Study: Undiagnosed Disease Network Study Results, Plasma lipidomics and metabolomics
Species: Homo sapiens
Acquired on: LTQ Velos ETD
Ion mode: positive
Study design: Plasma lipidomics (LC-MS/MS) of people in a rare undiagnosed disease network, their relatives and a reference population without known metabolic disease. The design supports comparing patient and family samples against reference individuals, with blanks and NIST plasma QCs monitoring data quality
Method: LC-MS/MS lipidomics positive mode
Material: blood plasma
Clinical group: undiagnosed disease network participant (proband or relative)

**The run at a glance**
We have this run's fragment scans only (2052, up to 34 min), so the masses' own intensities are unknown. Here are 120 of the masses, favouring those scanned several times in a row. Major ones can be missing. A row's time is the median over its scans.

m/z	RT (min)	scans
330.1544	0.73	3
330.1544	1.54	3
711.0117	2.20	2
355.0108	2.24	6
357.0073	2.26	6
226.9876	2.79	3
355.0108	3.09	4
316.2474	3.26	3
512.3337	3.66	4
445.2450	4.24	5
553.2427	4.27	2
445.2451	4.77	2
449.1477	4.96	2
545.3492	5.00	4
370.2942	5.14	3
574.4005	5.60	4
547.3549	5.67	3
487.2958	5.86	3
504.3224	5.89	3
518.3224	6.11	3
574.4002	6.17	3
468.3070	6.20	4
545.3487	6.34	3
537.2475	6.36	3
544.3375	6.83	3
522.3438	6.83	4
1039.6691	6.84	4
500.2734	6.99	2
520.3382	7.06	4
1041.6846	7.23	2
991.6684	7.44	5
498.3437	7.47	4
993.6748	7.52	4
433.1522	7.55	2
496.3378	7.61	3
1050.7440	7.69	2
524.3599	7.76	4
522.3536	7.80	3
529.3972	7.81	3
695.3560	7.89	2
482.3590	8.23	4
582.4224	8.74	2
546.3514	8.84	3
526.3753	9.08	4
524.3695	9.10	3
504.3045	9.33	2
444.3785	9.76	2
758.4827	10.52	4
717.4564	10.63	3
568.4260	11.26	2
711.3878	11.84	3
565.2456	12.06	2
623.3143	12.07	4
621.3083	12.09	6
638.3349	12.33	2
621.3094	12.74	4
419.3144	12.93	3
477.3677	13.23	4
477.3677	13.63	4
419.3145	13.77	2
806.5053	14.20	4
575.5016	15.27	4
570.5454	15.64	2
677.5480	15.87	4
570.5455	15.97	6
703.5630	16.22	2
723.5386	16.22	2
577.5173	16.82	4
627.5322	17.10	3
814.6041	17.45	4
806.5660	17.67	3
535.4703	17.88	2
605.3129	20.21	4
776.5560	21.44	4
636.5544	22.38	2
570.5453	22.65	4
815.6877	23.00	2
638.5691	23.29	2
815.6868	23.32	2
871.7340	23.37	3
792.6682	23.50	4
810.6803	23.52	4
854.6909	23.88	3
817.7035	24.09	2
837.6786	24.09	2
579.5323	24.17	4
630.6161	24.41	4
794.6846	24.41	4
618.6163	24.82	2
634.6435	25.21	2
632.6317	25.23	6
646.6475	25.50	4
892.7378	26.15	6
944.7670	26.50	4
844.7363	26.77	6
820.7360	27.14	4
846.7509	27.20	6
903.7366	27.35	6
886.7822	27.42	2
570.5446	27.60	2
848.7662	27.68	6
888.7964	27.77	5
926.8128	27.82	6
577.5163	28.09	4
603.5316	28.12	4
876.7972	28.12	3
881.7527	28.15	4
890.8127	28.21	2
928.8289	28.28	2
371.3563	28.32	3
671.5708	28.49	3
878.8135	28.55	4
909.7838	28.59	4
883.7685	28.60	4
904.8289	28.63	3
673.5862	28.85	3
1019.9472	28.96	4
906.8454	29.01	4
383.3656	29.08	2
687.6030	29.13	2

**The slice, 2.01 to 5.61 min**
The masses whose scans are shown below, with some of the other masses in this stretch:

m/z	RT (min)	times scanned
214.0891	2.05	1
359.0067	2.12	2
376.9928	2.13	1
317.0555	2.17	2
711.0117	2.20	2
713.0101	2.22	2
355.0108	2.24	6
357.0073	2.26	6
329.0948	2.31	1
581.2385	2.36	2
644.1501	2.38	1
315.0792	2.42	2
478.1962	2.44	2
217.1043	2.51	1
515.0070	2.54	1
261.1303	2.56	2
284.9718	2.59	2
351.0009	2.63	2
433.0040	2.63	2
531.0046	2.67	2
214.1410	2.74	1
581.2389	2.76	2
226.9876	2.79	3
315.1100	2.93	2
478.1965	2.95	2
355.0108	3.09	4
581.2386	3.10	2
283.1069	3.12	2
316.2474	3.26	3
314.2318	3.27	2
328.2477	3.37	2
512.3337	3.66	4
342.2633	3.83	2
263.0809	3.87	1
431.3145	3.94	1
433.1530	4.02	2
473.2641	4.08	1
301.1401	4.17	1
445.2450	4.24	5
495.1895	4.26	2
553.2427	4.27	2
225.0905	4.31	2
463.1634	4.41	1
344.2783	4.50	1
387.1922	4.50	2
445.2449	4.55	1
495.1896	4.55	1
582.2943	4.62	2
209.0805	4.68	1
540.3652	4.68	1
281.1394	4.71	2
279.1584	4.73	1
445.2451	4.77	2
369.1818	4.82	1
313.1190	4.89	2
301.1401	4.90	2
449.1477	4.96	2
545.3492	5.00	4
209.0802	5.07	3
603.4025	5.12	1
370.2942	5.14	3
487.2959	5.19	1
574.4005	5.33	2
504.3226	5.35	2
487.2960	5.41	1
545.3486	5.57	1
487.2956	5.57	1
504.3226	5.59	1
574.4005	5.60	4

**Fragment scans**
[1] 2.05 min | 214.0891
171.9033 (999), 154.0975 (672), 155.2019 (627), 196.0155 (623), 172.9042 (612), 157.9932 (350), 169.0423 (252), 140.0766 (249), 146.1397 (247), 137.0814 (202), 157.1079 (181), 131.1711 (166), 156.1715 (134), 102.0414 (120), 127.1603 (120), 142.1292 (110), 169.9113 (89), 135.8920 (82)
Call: Best ion formula, uncertain: C10H16NO2S+. This scan alone may not settle the call. Some main peaks are unassigned, so the spectrum may be mixed.

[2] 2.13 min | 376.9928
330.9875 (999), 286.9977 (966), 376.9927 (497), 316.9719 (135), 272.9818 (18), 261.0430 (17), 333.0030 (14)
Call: Tentative formulas, best first: C9H14O12PS+ 0.27. Mass differences fit CH2O2 to 330.9875, C2H4O2 to 316.9719.

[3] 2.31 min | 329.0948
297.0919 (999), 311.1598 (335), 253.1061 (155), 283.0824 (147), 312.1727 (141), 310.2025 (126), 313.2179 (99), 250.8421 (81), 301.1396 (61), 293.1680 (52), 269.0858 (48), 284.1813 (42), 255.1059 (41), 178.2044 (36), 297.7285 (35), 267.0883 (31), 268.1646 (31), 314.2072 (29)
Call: Composition C11H18N2NaO8+; not identified further. This ion alone may not settle the call.

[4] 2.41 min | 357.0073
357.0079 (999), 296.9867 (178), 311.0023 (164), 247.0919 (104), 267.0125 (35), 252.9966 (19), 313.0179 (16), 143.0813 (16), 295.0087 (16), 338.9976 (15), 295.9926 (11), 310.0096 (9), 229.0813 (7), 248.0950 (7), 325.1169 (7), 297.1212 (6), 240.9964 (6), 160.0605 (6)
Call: Mass differences fit CH2O2 to 311.0023, C2H4O2 to 296.9867. Low-mass fragments fit 143.0813 C6H11N2O2+.

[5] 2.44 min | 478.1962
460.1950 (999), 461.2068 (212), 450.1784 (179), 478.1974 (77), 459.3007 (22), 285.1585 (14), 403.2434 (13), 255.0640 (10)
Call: Composition C26H28N3O6+; not identified further. This scan alone may not settle the call. Some main peaks are unassigned, so the spectrum may be mixed.

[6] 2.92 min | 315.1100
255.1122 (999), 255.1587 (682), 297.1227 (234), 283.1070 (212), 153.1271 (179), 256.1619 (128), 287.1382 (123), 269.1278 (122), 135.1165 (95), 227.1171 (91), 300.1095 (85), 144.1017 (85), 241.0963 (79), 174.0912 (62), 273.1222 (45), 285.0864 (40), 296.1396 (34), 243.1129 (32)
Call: Low-mass fragments fit 153.1271 C10H17O+, 144.1017 C7H14NO2+, 135.1165 C10H15+.

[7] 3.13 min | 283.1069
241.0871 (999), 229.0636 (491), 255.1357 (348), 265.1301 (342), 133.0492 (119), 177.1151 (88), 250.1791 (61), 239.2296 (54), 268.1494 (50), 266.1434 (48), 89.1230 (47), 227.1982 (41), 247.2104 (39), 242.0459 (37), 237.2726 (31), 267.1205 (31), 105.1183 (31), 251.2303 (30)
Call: Best ion formula, uncertain: C16H15N2O3+. This scan alone may not settle the call.

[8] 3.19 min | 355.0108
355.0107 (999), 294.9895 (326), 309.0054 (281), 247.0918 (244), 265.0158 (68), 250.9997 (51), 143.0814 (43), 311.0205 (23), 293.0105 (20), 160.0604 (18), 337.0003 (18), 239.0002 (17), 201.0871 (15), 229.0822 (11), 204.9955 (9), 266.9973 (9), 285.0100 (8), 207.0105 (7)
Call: Mass differences fit CH2O2 to 309.0054, C2H4O2 to 294.9895. Low-mass fragments fit 143.0814 C6H11N2O2+.

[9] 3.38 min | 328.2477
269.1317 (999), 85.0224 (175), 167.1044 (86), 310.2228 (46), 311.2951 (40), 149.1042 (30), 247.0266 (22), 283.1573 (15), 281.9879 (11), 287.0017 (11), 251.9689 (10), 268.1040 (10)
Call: Composition C18H34NO4+; not identified further. This scan alone may not settle the call. Some main peaks are unassigned, so the spectrum may be mixed.

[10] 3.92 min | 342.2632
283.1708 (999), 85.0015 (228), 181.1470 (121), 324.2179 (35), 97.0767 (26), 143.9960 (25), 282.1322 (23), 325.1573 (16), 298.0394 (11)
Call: Best ion formula, uncertain: C19H36NO4+. This scan alone may not settle the call. Some main peaks are unassigned, so the spectrum may be mixed.

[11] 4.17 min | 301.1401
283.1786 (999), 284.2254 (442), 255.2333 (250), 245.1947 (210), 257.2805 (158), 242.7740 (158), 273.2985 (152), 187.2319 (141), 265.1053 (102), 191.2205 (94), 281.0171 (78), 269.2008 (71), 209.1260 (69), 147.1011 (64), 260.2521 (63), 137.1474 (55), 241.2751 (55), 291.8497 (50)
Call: Composition C16H22NaO4+; not identified further. This ion alone may not settle the call.

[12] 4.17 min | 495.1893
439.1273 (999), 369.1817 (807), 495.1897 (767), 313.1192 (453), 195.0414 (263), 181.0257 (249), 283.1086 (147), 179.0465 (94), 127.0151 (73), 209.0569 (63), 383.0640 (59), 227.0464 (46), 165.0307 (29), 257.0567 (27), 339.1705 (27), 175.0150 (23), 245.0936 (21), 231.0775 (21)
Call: Tentative formulas, best first: C21H37O9P2+ 0.83. If right, neutral C21H36O9P2, [M+H]+. Under C21H37O9P2+: peaks explained: 439.1273 C17H29O9P2+, 383.0640 C13H21O9P2+, 369.1817 C19H30O5P+, 313.1192 C15H22O5P+, 283.1086 C14H20O4P+, 227.0464 C10H12O4P+, 209.0569 C7H14O5P+, 195.0414 C6H12O5P+, 181.0257 C5H10O5P+, 179.0465 C6H12O4P+, 127.0151 C2H8O4P+. Mass differences fit C4H8 to 439.1273.

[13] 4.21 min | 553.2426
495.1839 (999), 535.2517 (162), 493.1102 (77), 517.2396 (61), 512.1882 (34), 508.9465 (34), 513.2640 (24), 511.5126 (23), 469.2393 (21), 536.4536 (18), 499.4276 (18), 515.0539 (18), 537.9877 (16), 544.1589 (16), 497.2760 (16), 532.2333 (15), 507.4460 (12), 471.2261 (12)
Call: Best ion formula, uncertain: C32H33N4O5+. Some main peaks are unassigned, so the spectrum may be mixed.

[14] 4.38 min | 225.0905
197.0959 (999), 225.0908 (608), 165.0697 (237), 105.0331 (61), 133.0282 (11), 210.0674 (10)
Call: [M+H-H2O]+ of C15H14O3; best candidate, uncertain: methyl 2-hydroxy-2,2-diphenylacetate, COC(=O)C(O)(c1ccccc1)c1ccccc1. (p = 0.69).
Chance of each structure for C15H14O3 [M+H-H2O]+:
methyl 2-hydroxy-2,2-diphenylacetate, COC(=O)C(O)(c1ccccc1)c1ccccc1 69%
none of these 31%
Peak formulas, by exact mass:
105.0331 C7H5O+ loss of C8H8O
165.0697 C13H9+ loss of C2H4O2
197.0959 C14H13O+ loss of CO
225.0908 C15H13O2+ (precursor)

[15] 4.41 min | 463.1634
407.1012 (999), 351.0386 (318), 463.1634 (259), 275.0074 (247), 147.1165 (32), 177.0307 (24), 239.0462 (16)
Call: Tentative formulas, best first: C20H33O8P2+ 0.33. Mass differences fit C4H8 to 407.1012.

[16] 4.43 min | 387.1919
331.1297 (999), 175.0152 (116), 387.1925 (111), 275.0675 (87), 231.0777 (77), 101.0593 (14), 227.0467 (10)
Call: Tentative formulas, best first: C19H32O6P+ 0.58; C24H28NaO3+ 0.08. Under C19H32O6P+: fragment formulas: 331.1297 C15H24O6P+, 275.0675 C11H16O6P+, 231.0777 C10H16O4P+, 175.0152 C6H8O4P+. Mass differences fit C4H8 to 331.1297.

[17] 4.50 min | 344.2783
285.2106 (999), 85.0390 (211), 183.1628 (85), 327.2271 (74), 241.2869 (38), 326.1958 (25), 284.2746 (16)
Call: Best ion formula, uncertain: C19H38NO4+. Some main peaks are unassigned, so the spectrum may be mixed.

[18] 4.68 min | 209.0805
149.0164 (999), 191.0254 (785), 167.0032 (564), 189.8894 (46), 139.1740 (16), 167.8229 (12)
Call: Best ion formula, uncertain: C11H13O4+. Some main peaks are unassigned, so the spectrum may be mixed.

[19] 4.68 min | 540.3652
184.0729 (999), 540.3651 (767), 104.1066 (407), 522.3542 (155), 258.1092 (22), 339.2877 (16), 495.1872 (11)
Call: C26H55NO8P+; most likely C26H54NO8P as [M+H]+. No structure assigned. (p = 0.88). Class: Glycerophospholipids.
Peak formulas, by exact mass:
104.1066 C5H14NO+
184.0729 C5H15NO4P+
522.3542 C26H53NO7P+ loss of H2O
540.3651 C26H55NO8P+ (precursor)

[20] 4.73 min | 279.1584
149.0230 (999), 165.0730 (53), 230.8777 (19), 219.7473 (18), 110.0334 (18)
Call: C16H23O4+; most likely C16H22O4 as [M+H]+. No structure assigned. (p = 0.77).
Chance of each structure for C16H22O4 [M+H]+:
Diisobutyl phthalate, CC(C)COC(=O)c1ccccc1C(=O)OCC(C)C 27%
Dibutyl phthalate, CCCCOC(=O)c1ccccc1C(=O)OCCCC 9%
Octyl hydrogen phthalate, CCCCCCCCOC(=O)c1ccccc1C(=O)O 7%
none of these 57%
Peak formulas, by exact mass:
149.0230 C8H5O3+ loss of C8H18O

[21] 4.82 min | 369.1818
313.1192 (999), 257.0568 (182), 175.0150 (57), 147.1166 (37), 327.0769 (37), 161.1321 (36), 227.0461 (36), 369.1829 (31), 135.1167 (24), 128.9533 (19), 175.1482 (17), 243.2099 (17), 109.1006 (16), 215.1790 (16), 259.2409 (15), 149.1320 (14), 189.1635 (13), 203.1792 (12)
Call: Tentative formulas, best first: C19H30O5P+ 0.34. Mass differences fit C4H8 to 313.1192.

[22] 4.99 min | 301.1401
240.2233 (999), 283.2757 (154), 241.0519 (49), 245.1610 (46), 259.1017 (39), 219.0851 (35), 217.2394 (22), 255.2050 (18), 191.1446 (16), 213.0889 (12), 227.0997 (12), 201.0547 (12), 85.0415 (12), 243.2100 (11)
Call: Composition C16H22NaO4+; not identified further. This ion alone may not settle the call.

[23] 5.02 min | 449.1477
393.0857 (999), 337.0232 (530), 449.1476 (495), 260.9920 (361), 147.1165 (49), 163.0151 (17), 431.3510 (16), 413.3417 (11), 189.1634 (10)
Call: Tentative formulas, best first: C19H31O8P2+ 0.46; C24H27NaO5P+ 0.13. Mass differences fit C4H8 to 393.0857.

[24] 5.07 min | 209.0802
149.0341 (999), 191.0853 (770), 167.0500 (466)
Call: Reads as siloxane background ion. This scan alone may not settle the call. (p = 0.93)

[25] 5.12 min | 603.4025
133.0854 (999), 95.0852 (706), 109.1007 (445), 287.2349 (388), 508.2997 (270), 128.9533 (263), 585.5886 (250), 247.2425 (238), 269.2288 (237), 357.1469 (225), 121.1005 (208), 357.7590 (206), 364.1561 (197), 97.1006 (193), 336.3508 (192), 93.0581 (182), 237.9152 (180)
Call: Best ion formula, uncertain: C39H55O5+.

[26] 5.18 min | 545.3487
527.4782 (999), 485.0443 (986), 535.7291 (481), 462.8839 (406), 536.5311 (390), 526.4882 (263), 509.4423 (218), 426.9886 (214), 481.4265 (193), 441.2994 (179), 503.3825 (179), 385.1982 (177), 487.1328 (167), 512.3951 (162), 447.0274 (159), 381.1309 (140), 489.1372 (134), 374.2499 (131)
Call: Best ion formula, uncertain: C31H50N2O4P+. This ion alone may not settle the call. Some main peaks are unassigned, so the spectrum may be mixed.

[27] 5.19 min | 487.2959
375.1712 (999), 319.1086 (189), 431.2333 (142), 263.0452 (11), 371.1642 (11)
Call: [M+H]+ of C29H43O4P; best candidate, uncertain: CC(C)(C)c1cc2c(c(C(C)(C)C)c1)OP(=O)(O)Oc1c(cc(C(C)(C)C)cc1C(C)(C)C)C2. (p = 0.54). Class: Organic phosphoric acids and derivatives.
Chance of each structure for C29H43O4P [M+H]+:
CC(C)(C)c1cc2c(c(C(C)(C)C)c1)OP(=O)(O)Oc1c(cc(C(C)(C)C)cc1C(C)(C)C)C2 54%
CC(C)(C)c1ccc2c(C(C)(C)C)c1Cc1c(C(C)(C)C)ccc(c1C(C)(C)C)OP(=O)(O)O2 4%
COP1(=O)Oc2c(cc(C(C)(C)C)cc2C(C)(C)C)-c2cc(C(C)(C)C)cc(C(C)(C)C)c2O1 4%
CC(C)(C)c1cc2c(c(C(C)(C)C)c1)Cc1c(cc(C(C)(C)C)cc1C(C)(C)C)OP(=O)(O)O2 4%
none of these 34%
Peak formulas, by exact mass:
319.1086 C17H20O4P+ loss of C12H24
375.1712 C21H28O4P+ loss of C8H16
431.2333 C25H36O4P+ loss of C4H8

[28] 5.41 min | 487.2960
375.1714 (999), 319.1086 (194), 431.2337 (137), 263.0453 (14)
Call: [M+H]+ of C29H43O4P; best candidate, uncertain: CC(C)(C)c1cc2c(c(C(C)(C)C)c1)OP(=O)(O)Oc1c(cc(C(C)(C)C)cc1C(C)(C)C)C2. (p = 0.54). Class: Organic phosphoric acids and derivatives.
Chance of each structure for C29H43O4P [M+H]+:
CC(C)(C)c1cc2c(c(C(C)(C)C)c1)OP(=O)(O)Oc1c(cc(C(C)(C)C)cc1C(C)(C)C)C2 54%
CC(C)(C)c1ccc2c(C(C)(C)C)c1Cc1c(C(C)(C)C)ccc(c1C(C)(C)C)OP(=O)(O)O2 4%
COP1(=O)Oc2c(cc(C(C)(C)C)cc2C(C)(C)C)-c2cc(C(C)(C)C)cc(C(C)(C)C)c2O1 4%
CC(C)(C)c1cc2c(c(C(C)(C)C)c1)Cc1c(cc(C(C)(C)C)cc1C(C)(C)C)OP(=O)(O)O2 4%
none of these 34%
Peak formulas, by exact mass:
319.1086 C17H20O4P+ loss of C12H24
375.1714 C21H28O4P+ loss of C8H16
431.2337 C25H36O4P+ loss of C4H8

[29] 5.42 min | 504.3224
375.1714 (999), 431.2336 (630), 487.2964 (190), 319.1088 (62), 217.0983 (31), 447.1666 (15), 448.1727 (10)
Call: Elutes with scan 28, and the two masses fit one molecule, C29H43O4P, as [M+H]+ there and [M+NH4]+ here. The ion is then C29H47NO4P+.
Chance of each structure for C29H43O4P [M+NH4]+:
CC(C)(C)c1cc2c(c(C(C)(C)C)c1)OP(=O)(O)Oc1c(cc(C(C)(C)C)cc1C(C)(C)C)C2 47%
none of these 53%
Peak formulas, by exact mass:
319.1088 C17H20O4P+ loss of C12H27N
375.1714 C21H28O4P+ loss of C8H19N
431.2336 C25H36O4P+ loss of C4H11N
487.2964 C29H44O4P+ loss of NH3

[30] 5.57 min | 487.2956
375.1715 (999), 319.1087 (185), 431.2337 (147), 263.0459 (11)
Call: [M+H]+ of C29H43O4P; best candidate, uncertain: CC(C)(C)c1cc2c(c(C(C)(C)C)c1)OP(=O)(O)Oc1c(cc(C(C)(C)C)cc1C(C)(C)C)C2. (p = 0.54). Class: Organic phosphoric acids and derivatives.
Chance of each structure for C29H43O4P [M+H]+:
CC(C)(C)c1cc2c(c(C(C)(C)C)c1)OP(=O)(O)Oc1c(cc(C(C)(C)C)cc1C(C)(C)C)C2 54%
CC(C)(C)c1ccc2c(C(C)(C)C)c1Cc1c(C(C)(C)C)ccc(c1C(C)(C)C)OP(=O)(O)O2 4%
COP1(=O)Oc2c(cc(C(C)(C)C)cc2C(C)(C)C)-c2cc(C(C)(C)C)cc(C(C)(C)C)c2O1 4%
CC(C)(C)c1cc2c(c(C(C)(C)C)c1)Cc1c(cc(C(C)(C)C)cc1C(C)(C)C)OP(=O)(O)O2 4%
none of these 34%
Peak formulas, by exact mass:
319.1087 C17H20O4P+ loss of C12H24
375.1715 C21H28O4P+ loss of C8H16
431.2337 C25H36O4P+ loss of C4H8

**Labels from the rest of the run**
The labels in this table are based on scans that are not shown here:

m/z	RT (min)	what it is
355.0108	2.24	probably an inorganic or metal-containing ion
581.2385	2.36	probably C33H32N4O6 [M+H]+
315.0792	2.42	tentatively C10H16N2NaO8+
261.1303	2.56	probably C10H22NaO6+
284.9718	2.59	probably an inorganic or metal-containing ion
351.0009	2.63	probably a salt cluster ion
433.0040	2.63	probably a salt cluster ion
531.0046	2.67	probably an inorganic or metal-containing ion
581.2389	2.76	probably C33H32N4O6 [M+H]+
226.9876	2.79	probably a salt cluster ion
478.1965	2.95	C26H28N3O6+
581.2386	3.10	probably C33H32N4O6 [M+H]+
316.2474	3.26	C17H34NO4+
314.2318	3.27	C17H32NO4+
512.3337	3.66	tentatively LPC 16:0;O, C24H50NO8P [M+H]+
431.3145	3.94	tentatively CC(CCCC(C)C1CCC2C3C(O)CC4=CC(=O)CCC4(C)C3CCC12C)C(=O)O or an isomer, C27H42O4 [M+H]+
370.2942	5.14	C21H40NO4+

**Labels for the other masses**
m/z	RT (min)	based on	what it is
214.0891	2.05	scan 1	tentatively C10H16NO2S+ (the spectrum may be mixed)
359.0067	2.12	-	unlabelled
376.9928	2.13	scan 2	unlabelled
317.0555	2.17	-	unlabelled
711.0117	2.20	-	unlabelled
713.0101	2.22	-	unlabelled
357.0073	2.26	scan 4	unlabelled
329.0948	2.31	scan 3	probably C11H18N2NaO8+
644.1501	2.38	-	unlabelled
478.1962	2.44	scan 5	probably C26H28N3O6+ (the spectrum may be mixed)
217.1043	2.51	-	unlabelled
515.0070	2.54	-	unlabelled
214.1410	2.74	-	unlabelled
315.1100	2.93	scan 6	unlabelled
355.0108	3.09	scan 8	unlabelled
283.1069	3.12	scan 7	tentatively C16H15N2O3+
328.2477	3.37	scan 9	probably C18H34NO4+ (the spectrum may be mixed)
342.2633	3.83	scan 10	tentatively C19H36NO4+ (the spectrum may be mixed)
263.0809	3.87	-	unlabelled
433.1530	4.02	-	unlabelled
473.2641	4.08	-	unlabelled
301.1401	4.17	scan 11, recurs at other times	probably C16H22NaO4+ (perhaps background, or a peak's tail)
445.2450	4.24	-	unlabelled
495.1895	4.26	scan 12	unlabelled
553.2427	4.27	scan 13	tentatively C32H33N4O5+ (the spectrum may be mixed)
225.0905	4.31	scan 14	tentatively methyl 2-hydroxy-2,2-diphenylacetate, C15H14O3 [M+H-H2O]+
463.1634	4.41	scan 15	unlabelled
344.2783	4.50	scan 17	tentatively C19H38NO4+ (the spectrum may be mixed)
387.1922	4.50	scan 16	unlabelled
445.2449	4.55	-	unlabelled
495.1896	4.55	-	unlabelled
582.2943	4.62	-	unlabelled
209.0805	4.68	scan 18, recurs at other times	tentatively C11H13O4+ (the spectrum may be mixed) (perhaps background, or a peak's tail)
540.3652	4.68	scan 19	probably C26H54NO8P [M+H]+
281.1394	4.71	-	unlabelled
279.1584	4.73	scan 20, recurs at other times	probably C16H22O4 [M+H]+ (perhaps background, or a peak's tail)
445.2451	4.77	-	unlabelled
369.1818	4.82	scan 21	unlabelled
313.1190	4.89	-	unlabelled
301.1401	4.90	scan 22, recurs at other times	probably C16H22NaO4+ (perhaps background, or a peak's tail)
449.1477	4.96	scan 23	unlabelled
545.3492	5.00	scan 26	tentatively C31H50N2O4P+ (the spectrum may be mixed)
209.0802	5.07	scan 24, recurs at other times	probably a siloxane background ion (perhaps background, or a peak's tail)
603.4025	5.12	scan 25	tentatively C39H55O5+
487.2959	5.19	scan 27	tentatively CC(C)(C)c1cc2c(c(C(C)(C)C)c1)OP(=O)(O)Oc1c(cc(C(C)(C)C)cc1C(C)(C)C)C2, C29H43O4P [M+H]+, usually a lab contaminant
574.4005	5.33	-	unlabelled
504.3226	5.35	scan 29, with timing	probably [M+NH4]+ of the molecule that gives 487.2960 (C29H43O4P), usually a lab contaminant
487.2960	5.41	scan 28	tentatively CC(C)(C)c1cc2c(c(C(C)(C)C)c1)OP(=O)(O)Oc1c(cc(C(C)(C)C)cc1C(C)(C)C)C2, C29H43O4P [M+H]+, usually a lab contaminant
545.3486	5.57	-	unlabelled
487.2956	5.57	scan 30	tentatively CC(C)(C)c1cc2c(c(C(C)(C)C)c1)OP(=O)(O)Oc1c(cc(C(C)(C)C)cc1C(C)(C)C)C2, C29H43O4P [M+H]+, usually a lab contaminant
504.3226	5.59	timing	probably [M+NH4]+ of the molecule that gives 487.2956 (C29H43O4P), usually a lab contaminant
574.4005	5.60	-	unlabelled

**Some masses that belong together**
- At 5.41 min, 2 masses probably come from one molecule, tentatively CC(C)(C)c1cc2c(c(C(C)(C)C)c1)OP(=O)(O)Oc1c(cc(C(C)(C)C)cc1C(C)(C)C)C2 (C29H43O4P), usually a lab contaminant: 487.2960 [M+H]+ and 504.3226 [M+NH4]+.
- At 5.57 min, 2 masses probably come from one molecule, tentatively CC(C)(C)c1cc2c(c(C(C)(C)C)c1)OP(=O)(O)Oc1c(cc(C(C)(C)C)cc1C(C)(C)C)C2 (C29H43O4P), usually a lab contaminant: 487.2956 [M+H]+ and 504.3226 [M+NH4]+.